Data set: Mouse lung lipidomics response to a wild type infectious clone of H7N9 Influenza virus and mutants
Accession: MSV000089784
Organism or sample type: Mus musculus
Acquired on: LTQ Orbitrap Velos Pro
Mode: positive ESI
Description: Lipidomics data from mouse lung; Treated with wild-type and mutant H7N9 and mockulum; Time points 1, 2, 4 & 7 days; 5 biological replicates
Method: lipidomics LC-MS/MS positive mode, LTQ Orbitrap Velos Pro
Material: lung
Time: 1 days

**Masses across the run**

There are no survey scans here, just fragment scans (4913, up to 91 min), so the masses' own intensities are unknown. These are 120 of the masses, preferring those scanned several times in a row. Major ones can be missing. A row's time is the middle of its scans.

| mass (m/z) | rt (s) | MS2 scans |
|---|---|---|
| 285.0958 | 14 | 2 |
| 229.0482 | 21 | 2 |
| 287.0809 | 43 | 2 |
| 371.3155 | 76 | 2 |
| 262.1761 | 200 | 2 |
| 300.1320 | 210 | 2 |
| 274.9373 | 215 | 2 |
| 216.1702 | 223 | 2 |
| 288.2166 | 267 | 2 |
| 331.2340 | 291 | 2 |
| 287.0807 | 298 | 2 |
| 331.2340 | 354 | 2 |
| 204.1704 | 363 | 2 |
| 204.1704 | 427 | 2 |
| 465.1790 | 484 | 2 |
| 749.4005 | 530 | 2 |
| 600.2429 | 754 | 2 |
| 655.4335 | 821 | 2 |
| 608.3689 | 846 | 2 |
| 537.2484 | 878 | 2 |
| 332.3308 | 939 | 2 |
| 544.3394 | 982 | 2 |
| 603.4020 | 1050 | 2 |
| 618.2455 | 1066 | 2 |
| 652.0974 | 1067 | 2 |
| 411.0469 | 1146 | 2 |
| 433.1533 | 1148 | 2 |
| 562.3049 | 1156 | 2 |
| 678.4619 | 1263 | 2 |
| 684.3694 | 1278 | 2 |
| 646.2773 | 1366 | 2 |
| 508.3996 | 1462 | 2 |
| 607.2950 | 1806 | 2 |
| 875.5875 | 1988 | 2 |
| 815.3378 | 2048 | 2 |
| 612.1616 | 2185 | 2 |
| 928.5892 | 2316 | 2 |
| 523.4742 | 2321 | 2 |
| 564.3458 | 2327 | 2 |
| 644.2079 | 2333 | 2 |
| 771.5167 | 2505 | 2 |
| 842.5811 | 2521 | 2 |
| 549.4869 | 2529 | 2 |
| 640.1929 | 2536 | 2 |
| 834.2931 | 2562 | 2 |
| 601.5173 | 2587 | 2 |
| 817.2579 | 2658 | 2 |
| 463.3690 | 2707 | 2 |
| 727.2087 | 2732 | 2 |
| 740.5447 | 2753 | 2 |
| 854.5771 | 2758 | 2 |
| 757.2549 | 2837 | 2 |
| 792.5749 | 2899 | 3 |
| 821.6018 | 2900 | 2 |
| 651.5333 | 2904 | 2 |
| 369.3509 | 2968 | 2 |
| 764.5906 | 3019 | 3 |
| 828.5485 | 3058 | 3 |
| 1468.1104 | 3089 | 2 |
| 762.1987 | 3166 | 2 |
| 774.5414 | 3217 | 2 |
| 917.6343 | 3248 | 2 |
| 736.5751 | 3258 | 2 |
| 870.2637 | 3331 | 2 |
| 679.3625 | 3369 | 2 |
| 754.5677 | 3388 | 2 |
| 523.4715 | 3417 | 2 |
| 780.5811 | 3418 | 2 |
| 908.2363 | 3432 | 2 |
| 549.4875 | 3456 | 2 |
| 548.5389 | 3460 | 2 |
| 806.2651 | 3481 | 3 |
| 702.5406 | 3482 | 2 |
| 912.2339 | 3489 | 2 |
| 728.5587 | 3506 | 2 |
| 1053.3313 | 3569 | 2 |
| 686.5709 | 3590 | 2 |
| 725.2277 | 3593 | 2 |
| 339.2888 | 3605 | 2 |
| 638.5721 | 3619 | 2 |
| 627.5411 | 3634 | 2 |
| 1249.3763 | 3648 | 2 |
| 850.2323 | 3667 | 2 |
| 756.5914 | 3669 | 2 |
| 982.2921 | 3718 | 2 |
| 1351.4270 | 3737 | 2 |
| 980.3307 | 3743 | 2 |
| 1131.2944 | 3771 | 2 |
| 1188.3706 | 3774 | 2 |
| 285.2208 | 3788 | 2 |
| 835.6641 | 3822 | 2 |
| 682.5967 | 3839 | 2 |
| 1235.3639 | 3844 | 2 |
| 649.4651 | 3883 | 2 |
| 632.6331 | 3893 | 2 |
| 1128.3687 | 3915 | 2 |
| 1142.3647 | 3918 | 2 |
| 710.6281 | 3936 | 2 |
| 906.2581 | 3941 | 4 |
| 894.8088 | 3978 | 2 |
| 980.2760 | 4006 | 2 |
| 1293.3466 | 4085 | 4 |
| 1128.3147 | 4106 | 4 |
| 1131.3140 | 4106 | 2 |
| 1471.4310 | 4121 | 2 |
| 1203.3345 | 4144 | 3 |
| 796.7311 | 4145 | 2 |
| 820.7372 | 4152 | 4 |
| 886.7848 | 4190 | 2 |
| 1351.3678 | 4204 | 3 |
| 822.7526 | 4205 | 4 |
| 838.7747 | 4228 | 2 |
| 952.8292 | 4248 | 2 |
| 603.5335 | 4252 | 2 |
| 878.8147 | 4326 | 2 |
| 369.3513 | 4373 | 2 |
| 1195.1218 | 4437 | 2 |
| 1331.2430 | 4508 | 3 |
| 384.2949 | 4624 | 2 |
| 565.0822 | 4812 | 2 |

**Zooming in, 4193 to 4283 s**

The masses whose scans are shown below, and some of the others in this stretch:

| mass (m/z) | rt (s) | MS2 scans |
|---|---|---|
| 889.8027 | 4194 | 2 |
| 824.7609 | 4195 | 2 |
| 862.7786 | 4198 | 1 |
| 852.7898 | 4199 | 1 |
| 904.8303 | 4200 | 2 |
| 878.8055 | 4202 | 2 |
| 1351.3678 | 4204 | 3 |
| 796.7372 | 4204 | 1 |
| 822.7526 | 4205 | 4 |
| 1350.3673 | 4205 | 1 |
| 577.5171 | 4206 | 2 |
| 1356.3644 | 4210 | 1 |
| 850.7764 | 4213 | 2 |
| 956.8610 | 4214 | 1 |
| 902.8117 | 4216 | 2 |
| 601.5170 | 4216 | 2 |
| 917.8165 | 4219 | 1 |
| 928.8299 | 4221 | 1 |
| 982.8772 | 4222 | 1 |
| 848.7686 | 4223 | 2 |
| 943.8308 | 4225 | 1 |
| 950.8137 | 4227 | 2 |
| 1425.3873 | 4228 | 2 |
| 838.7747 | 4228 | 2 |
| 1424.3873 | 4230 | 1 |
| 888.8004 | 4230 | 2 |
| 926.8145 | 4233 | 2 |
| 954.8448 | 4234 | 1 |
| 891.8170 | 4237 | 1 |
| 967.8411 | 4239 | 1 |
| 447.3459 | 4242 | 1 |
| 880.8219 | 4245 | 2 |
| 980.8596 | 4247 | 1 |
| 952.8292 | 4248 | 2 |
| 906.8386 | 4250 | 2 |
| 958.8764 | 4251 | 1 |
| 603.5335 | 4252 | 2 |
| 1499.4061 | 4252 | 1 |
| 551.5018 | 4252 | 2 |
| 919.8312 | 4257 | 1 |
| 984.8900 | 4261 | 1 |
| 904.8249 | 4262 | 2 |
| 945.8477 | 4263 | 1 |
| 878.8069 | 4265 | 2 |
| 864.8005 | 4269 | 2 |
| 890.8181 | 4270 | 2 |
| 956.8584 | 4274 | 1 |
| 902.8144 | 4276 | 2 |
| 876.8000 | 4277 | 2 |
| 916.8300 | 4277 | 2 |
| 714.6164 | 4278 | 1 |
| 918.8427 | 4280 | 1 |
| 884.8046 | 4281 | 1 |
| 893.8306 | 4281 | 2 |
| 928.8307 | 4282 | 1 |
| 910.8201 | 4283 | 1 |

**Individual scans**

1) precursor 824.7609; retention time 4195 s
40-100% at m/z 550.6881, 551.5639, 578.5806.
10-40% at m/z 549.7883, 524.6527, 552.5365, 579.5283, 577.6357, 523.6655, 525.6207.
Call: Tentative composition C51H100NO6+. The selected precursor is its M+2 isotope peak.

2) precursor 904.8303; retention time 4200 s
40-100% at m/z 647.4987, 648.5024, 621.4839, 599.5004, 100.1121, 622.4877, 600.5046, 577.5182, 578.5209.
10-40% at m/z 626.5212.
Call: Tentative composition C57H110NO6+. This scan alone may not settle the call.

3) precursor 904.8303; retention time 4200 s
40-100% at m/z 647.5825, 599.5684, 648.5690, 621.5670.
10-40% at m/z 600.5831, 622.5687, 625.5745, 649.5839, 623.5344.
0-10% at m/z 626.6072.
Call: Tentative composition C57H110NO6+. Confidence 0.80.
Annotated peaks:
  648.5690: C41H76O5+•
  647.5825: C41H77NO4+•
  626.6072: C39H80NO4+
  625.5745: C39H77O5+
  600.5831: C41H76O2+•

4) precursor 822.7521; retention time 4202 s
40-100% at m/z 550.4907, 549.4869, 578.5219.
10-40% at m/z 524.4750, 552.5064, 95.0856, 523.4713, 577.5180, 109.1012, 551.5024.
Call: triacylglycerol; TG 48:1; C51H96O6; [M+NH4]+.
Annotated peaks:
  577.5180: C37H69O4+
  551.5024: C35H67O4+
  549.4869: C35H65O4+
  523.4713: C33H63O4+
  109.1012: C8H13+
  95.0856: C7H11+

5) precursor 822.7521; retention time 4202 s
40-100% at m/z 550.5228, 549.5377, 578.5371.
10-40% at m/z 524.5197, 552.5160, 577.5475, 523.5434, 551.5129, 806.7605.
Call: Tentative composition C51H100NO6+.

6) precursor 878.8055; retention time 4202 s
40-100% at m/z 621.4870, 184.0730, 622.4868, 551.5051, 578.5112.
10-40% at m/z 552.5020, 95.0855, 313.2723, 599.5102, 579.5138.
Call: Small ions: 95.0855 C7H11+. No confident formula. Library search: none.

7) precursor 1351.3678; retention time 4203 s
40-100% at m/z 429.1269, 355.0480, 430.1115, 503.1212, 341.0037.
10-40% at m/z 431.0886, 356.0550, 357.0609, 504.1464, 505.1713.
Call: Likely siloxane background ion. This scan alone may not settle the call. Confidence 0.93.

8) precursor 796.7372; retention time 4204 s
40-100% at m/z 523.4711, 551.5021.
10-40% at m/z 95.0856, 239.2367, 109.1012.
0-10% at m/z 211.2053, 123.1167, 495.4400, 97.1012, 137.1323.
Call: Lipid: TG 46:0 (C49H94O6, [M+NH4]+). Sum composition; the individual chains are not resolved.
Annotated peaks:
  551.5021: C35H67O4+
  523.4711: C33H63O4+
  495.4400: C31H59O4+
  239.2367: C16H31O+
  211.2053: C14H27O+
  123.1167: C9H15+
  109.1012: C8H13+
  97.1012: C7H13+
  95.0856: C7H11+

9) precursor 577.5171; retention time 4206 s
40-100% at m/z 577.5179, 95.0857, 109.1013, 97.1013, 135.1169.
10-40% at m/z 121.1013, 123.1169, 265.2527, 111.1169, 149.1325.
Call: The ion is C37H69O4+. Confidence 1.00. Class: Glycerolipids.
Annotated peaks:
  577.5179: precursor
  265.2527: C18H33O+
  149.1325: C11H17+
  135.1169: C10H15+
  123.1169: C9H15+
  121.1013: C9H13+
  111.1169: C8H15+
  109.1013: C8H13+
  97.1013: C7H13+
  95.0857: C7H11+

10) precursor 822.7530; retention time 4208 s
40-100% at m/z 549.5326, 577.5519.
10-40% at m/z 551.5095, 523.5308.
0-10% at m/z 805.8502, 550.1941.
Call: Tentative composition C51H100NO6+.

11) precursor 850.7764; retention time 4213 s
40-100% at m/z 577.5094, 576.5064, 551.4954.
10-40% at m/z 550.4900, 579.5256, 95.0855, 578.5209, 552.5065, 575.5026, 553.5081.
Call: Tentative composition C53H102NO6+. The selected precursor is its M+2 isotope peak.

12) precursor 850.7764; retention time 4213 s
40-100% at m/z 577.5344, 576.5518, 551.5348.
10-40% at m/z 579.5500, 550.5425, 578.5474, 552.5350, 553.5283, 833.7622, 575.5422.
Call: Tentative composition C53H102NO6+. The selected precursor is its M+2 isotope peak.

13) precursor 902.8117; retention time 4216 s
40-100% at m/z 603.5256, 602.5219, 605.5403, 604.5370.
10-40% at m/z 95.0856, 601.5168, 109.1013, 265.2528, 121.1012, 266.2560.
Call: Tentative composition C57H108NO6+. This spectrum alone may not be enough to confirm it.

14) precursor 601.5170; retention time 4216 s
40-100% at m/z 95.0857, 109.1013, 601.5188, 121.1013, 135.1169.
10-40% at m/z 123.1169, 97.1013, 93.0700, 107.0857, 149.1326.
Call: Ion C39H69O4+, likely [M+H-H2O]+ of C39H70O5; structure open. Confidence 0.85.
Annotated peaks:
  601.5188: precursor
  149.1326: C11H17+
  135.1169: C10H15+
  123.1169: C9H15+
  121.1013: C9H13+
  109.1013: C8H13+
  107.0857: C8H11+
  97.1013: C7H13+
  95.0857: C7H11+
  93.0700: C7H9+

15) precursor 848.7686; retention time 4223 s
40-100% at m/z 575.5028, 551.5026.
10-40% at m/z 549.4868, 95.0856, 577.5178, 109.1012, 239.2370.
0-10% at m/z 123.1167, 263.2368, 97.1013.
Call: [M+NH4]+ of TG 50:2, C53H98O6 (rule-based lipid annotation).
Annotated peaks:
  577.5178: C37H69O4+
  575.5028: C37H67O4+
  551.5026: C35H67O4+
  549.4868: C35H65O4+
  263.2368: C18H31O+
  239.2370: C16H31O+
  123.1167: C9H15+
  109.1012: C8H13+
  97.1013: C7H13+
  95.0856: C7H11+

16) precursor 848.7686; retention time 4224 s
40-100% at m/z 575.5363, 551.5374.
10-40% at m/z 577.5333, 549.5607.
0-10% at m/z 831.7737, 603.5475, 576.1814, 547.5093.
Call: Tentative composition C53H102NO6+.

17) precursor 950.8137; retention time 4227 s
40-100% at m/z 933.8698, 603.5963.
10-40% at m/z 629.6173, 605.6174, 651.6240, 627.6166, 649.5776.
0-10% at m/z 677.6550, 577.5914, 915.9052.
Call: Tentative composition C61H108NO6+.

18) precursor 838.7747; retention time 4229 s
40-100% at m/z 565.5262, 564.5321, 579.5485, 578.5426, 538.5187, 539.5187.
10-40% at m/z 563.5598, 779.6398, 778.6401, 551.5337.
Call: The ion is C52H102NO6+. The selected precursor is its M+2 isotope peak.

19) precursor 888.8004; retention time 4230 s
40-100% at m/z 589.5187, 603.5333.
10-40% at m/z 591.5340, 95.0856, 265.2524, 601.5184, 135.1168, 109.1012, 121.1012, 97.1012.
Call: triacylglycerol; TG 53:3; C56H102O6; [M+NH4]+.
Annotated peaks:
  603.5333: C39H71O4+
  601.5184: C39H69O4+
  591.5340: C38H71O4+
  589.5187: C38H69O4+
  265.2524: C18H33O+
  135.1168: C10H15+
  121.1012: C9H13+
  109.1012: C8H13+
  97.1012: C7H13+
  95.0856: C7H11+

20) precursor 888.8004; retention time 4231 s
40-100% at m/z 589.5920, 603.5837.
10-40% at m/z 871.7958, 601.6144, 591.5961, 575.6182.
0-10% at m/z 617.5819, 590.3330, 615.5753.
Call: Tentative composition C56H106NO6+. This scan alone may not settle the call. Confidence 0.77.
Annotated peaks:
  871.7958: C56H105NO5+•
  589.5920: C40H77O2+

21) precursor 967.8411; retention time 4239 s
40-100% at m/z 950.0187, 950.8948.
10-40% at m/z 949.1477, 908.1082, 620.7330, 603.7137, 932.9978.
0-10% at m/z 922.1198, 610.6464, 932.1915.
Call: Tentative composition C61H111N2O6+. Another ion of the same compound would help confirm this.

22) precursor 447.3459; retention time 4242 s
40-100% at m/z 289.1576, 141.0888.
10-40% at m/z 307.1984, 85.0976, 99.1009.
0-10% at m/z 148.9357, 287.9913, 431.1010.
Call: Tentative composition C28H47O4+. Much of the strong signal is not assigned to this ion.

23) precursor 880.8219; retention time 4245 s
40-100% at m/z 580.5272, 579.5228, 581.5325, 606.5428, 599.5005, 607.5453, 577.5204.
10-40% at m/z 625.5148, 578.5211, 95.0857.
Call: Tentative composition C55H108NO6+. The selected precursor is its M+2 isotope peak.

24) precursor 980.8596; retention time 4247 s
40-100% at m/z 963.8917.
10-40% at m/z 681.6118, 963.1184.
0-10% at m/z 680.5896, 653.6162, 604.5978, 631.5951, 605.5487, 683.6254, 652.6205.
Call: Tentative composition C61H115NNaO6+. Another ion of the same compound would help confirm this. Much of the strong signal is not assigned to this ion.

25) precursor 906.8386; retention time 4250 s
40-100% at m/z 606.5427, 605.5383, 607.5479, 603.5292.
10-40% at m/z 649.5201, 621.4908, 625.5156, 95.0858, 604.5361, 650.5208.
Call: Small ions: 95.0858 C7H11+. No confident formula. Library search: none.

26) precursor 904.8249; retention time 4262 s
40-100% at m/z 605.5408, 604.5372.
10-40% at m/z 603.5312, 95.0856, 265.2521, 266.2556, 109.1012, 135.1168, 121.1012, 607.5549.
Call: Tentative composition C57H108NO6+. The selected precursor is its M+2 isotope peak. Confidence 0.87.

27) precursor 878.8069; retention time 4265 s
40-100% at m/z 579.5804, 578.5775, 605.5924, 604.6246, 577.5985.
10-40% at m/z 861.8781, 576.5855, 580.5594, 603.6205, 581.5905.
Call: Tentative composition C55H106NO6+. The selected precursor is its M+2 isotope peak.

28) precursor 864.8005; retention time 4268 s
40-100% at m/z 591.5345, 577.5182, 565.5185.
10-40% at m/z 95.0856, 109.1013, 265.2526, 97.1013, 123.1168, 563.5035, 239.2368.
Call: triacylglycerol; TG 51:1; C54H102O6; [M+NH4]+.
Annotated peaks:
  591.5345: C38H71O4+
  577.5182: C37H69O4+
  565.5185: C36H69O4+
  563.5035: C36H67O4+
  265.2526: C18H33O+
  239.2368: C16H31O+
  123.1168: C9H15+
  109.1013: C8H13+
  97.1013: C7H13+
  95.0856: C7H11+

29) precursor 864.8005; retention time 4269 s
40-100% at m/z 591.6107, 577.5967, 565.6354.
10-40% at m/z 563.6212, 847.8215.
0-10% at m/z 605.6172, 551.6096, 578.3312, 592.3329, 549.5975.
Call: The ion is C54H106NO6+. This scan alone may not settle the call.

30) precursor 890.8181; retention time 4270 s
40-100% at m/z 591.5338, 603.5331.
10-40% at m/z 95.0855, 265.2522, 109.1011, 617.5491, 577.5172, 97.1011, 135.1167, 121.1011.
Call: Level 3: TG 53:2 | C56H104O6 | [M+NH4]+.
Annotated peaks:
  617.5491: C40H73O4+
  603.5331: C39H71O4+
  591.5338: C38H71O4+
  577.5172: C37H69O4+
  265.2522: C18H33O+
  135.1167: C10H15+
  121.1011: C9H13+
  109.1011: C8H13+
  97.1011: C7H13+
  95.0855: C7H11+

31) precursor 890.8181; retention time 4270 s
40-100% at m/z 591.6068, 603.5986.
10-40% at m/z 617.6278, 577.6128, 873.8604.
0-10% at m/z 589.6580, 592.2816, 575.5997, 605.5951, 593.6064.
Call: Tentative composition C56H108NO6+.
Annotated peaks:
  591.6068: C40H79O2+

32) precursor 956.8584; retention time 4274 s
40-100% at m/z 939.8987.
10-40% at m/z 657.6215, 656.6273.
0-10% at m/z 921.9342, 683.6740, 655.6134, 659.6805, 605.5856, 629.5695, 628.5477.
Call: Tentative composition C61H114NO6+. This scan alone may not settle the call. Much of the strong signal is not assigned to this ion.

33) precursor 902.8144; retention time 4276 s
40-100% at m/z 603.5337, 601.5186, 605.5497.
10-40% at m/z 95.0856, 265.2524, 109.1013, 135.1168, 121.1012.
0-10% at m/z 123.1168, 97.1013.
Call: triacylglycerol; TG 54:3; C57H104O6; [M+NH4]+.
Annotated peaks:
  605.5497: C39H73O4+
  603.5337: C39H71O4+
  601.5186: C39H69O4+
  265.2524: C18H33O+
  135.1168: C10H15+
  123.1168: C9H15+
  121.1012: C9H13+
  109.1013: C8H13+
  97.1013: C7H13+
  95.0856: C7H11+

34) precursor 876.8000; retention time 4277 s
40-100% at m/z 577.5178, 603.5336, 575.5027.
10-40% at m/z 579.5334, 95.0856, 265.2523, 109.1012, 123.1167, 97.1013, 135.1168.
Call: Lipid: TG 52:2 (C55H102O6, [M+NH4]+).
Annotated peaks:
  603.5336: C39H71O4+
  579.5334: C37H71O4+
  577.5178: C37H69O4+
  575.5027: C37H67O4+
  265.2523: C18H33O+
  135.1168: C10H15+
  123.1167: C9H15+
  109.1012: C8H13+
  97.1013: C7H13+
  95.0856: C7H11+

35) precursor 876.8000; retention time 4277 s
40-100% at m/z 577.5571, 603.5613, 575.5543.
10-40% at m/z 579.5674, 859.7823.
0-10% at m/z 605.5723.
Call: The ion is C55H106NO6+. This scan alone may not settle the call. Confidence 0.97.
Annotated peaks:
  603.5613: C39H73NO3+•
  577.5571: C38H73O3+

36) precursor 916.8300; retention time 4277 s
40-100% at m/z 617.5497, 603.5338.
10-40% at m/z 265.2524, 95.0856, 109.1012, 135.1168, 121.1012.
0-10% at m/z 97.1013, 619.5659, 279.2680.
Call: Lipid: TG 55:3 (C58H106O6, [M+NH4]+).
Annotated peaks:
  619.5659: C40H75O4+
  617.5497: C40H73O4+
  603.5338: C39H71O4+
  279.2680: C19H35O+
  265.2524: C18H33O+
  135.1168: C10H15+
  121.1012: C9H13+
  109.1012: C8H13+
  97.1013: C7H13+
  95.0856: C7H11+

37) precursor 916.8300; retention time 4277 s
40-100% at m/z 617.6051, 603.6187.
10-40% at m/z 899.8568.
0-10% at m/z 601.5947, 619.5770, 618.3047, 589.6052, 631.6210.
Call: The ion is C58H110NO6+. This scan alone may not settle the call.

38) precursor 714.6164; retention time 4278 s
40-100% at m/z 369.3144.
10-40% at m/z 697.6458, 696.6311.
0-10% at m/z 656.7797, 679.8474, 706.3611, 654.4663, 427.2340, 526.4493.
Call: Probably CE 22:6, C49H76O2, as [M+NH4]+. This scan alone may not settle the call. Confidence 0.71.
Annotated peaks:
  369.3144: C26H41O+

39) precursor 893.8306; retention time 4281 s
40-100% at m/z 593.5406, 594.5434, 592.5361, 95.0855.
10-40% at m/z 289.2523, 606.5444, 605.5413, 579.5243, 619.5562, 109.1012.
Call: Tentative composition C55H109N2O6+. Another ion of the same compound would help confirm this. Confidence 0.70.
Annotated peaks:
  619.5562: C39H73NO4+•
  606.5444: C38H72NO4+
  594.5434: C37H72NO4+
  289.2523: C20H33O+
  109.1012: C8H13+
  95.0855: C7H11+

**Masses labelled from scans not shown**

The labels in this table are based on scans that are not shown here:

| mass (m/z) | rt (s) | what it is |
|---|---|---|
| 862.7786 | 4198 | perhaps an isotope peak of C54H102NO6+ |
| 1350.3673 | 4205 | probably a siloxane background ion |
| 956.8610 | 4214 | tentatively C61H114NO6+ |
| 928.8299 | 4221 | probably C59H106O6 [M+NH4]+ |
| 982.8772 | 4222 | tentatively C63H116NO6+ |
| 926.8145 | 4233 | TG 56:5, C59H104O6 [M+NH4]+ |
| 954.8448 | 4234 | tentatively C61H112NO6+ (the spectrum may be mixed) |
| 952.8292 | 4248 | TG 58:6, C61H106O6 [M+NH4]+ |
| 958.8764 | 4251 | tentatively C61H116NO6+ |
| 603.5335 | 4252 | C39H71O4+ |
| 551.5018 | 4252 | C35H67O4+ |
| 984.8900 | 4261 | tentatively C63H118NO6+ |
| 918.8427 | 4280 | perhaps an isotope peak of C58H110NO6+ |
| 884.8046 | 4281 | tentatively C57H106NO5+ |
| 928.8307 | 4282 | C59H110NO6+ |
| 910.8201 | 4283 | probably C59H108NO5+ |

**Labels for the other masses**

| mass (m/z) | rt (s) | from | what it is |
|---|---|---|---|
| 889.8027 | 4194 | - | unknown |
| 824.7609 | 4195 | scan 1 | perhaps an isotope peak of C51H100NO6+ |
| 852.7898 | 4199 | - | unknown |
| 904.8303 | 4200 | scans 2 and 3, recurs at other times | tentatively C57H110NO6+ (perhaps background, or a peak's tail) |
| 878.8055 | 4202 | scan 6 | unknown |
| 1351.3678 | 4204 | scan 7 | probably a siloxane background ion |
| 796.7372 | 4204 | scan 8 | TG 46:0, C49H94O6 [M+NH4]+ |
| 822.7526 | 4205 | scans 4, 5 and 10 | TG 48:1, C51H96O6 [M+NH4]+ |
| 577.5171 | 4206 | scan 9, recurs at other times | C37H69O4+ (perhaps background, or a peak's tail) |
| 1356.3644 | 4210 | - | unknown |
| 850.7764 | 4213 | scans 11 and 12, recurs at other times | perhaps an isotope peak of C53H102NO6+ (perhaps background, or a peak's tail) |
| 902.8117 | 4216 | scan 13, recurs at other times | tentatively C57H108NO6+ (perhaps background, or a peak's tail) |
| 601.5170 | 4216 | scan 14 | probably C39H70O5 [M+H-H2O]+ |
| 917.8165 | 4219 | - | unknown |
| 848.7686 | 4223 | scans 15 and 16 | TG 50:2, C53H98O6 [M+NH4]+ |
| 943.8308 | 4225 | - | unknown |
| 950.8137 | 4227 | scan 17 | tentatively C61H108NO6+ |
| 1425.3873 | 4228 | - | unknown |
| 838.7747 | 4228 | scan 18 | perhaps an isotope peak of C52H102NO6+ |
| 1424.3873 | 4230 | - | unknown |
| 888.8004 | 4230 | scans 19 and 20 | TG 53:3, C56H102O6 [M+NH4]+ |
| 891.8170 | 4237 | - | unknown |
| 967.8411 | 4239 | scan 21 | tentatively C61H111N2O6+ |
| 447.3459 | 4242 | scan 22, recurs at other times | tentatively C28H47O4+ (the spectrum may be mixed) (perhaps background, or a peak's tail) |
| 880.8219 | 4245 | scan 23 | perhaps an isotope peak of C55H108NO6+ |
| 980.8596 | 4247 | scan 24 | tentatively C61H115NNaO6+ (the spectrum may be mixed) |
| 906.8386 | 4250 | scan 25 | unknown |
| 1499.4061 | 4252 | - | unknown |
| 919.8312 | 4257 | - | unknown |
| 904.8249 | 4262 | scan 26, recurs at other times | perhaps an isotope peak of C57H108NO6+ (perhaps background, or a peak's tail) |
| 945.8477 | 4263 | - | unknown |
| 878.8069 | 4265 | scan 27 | perhaps an isotope peak of C55H106NO6+ |
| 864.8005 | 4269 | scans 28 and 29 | TG 51:1, C54H102O6 [M+NH4]+ |
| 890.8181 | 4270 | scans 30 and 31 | TG 53:2, C56H104O6 [M+NH4]+ |
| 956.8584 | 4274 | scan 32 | tentatively C61H114NO6+ (the spectrum may be mixed) |
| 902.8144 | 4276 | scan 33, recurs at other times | TG 54:3, C57H104O6 [M+NH4]+ (perhaps background, or a peak's tail) |
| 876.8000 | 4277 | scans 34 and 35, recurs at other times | TG 52:2, C55H102O6 [M+NH4]+ (perhaps background, or a peak's tail) |
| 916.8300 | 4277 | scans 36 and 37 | TG 55:3, C58H106O6 [M+NH4]+ |
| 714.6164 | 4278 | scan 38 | likely CE 22:6, C49H76O2 [M+NH4]+ |
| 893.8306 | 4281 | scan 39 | tentatively C55H109N2O6+ |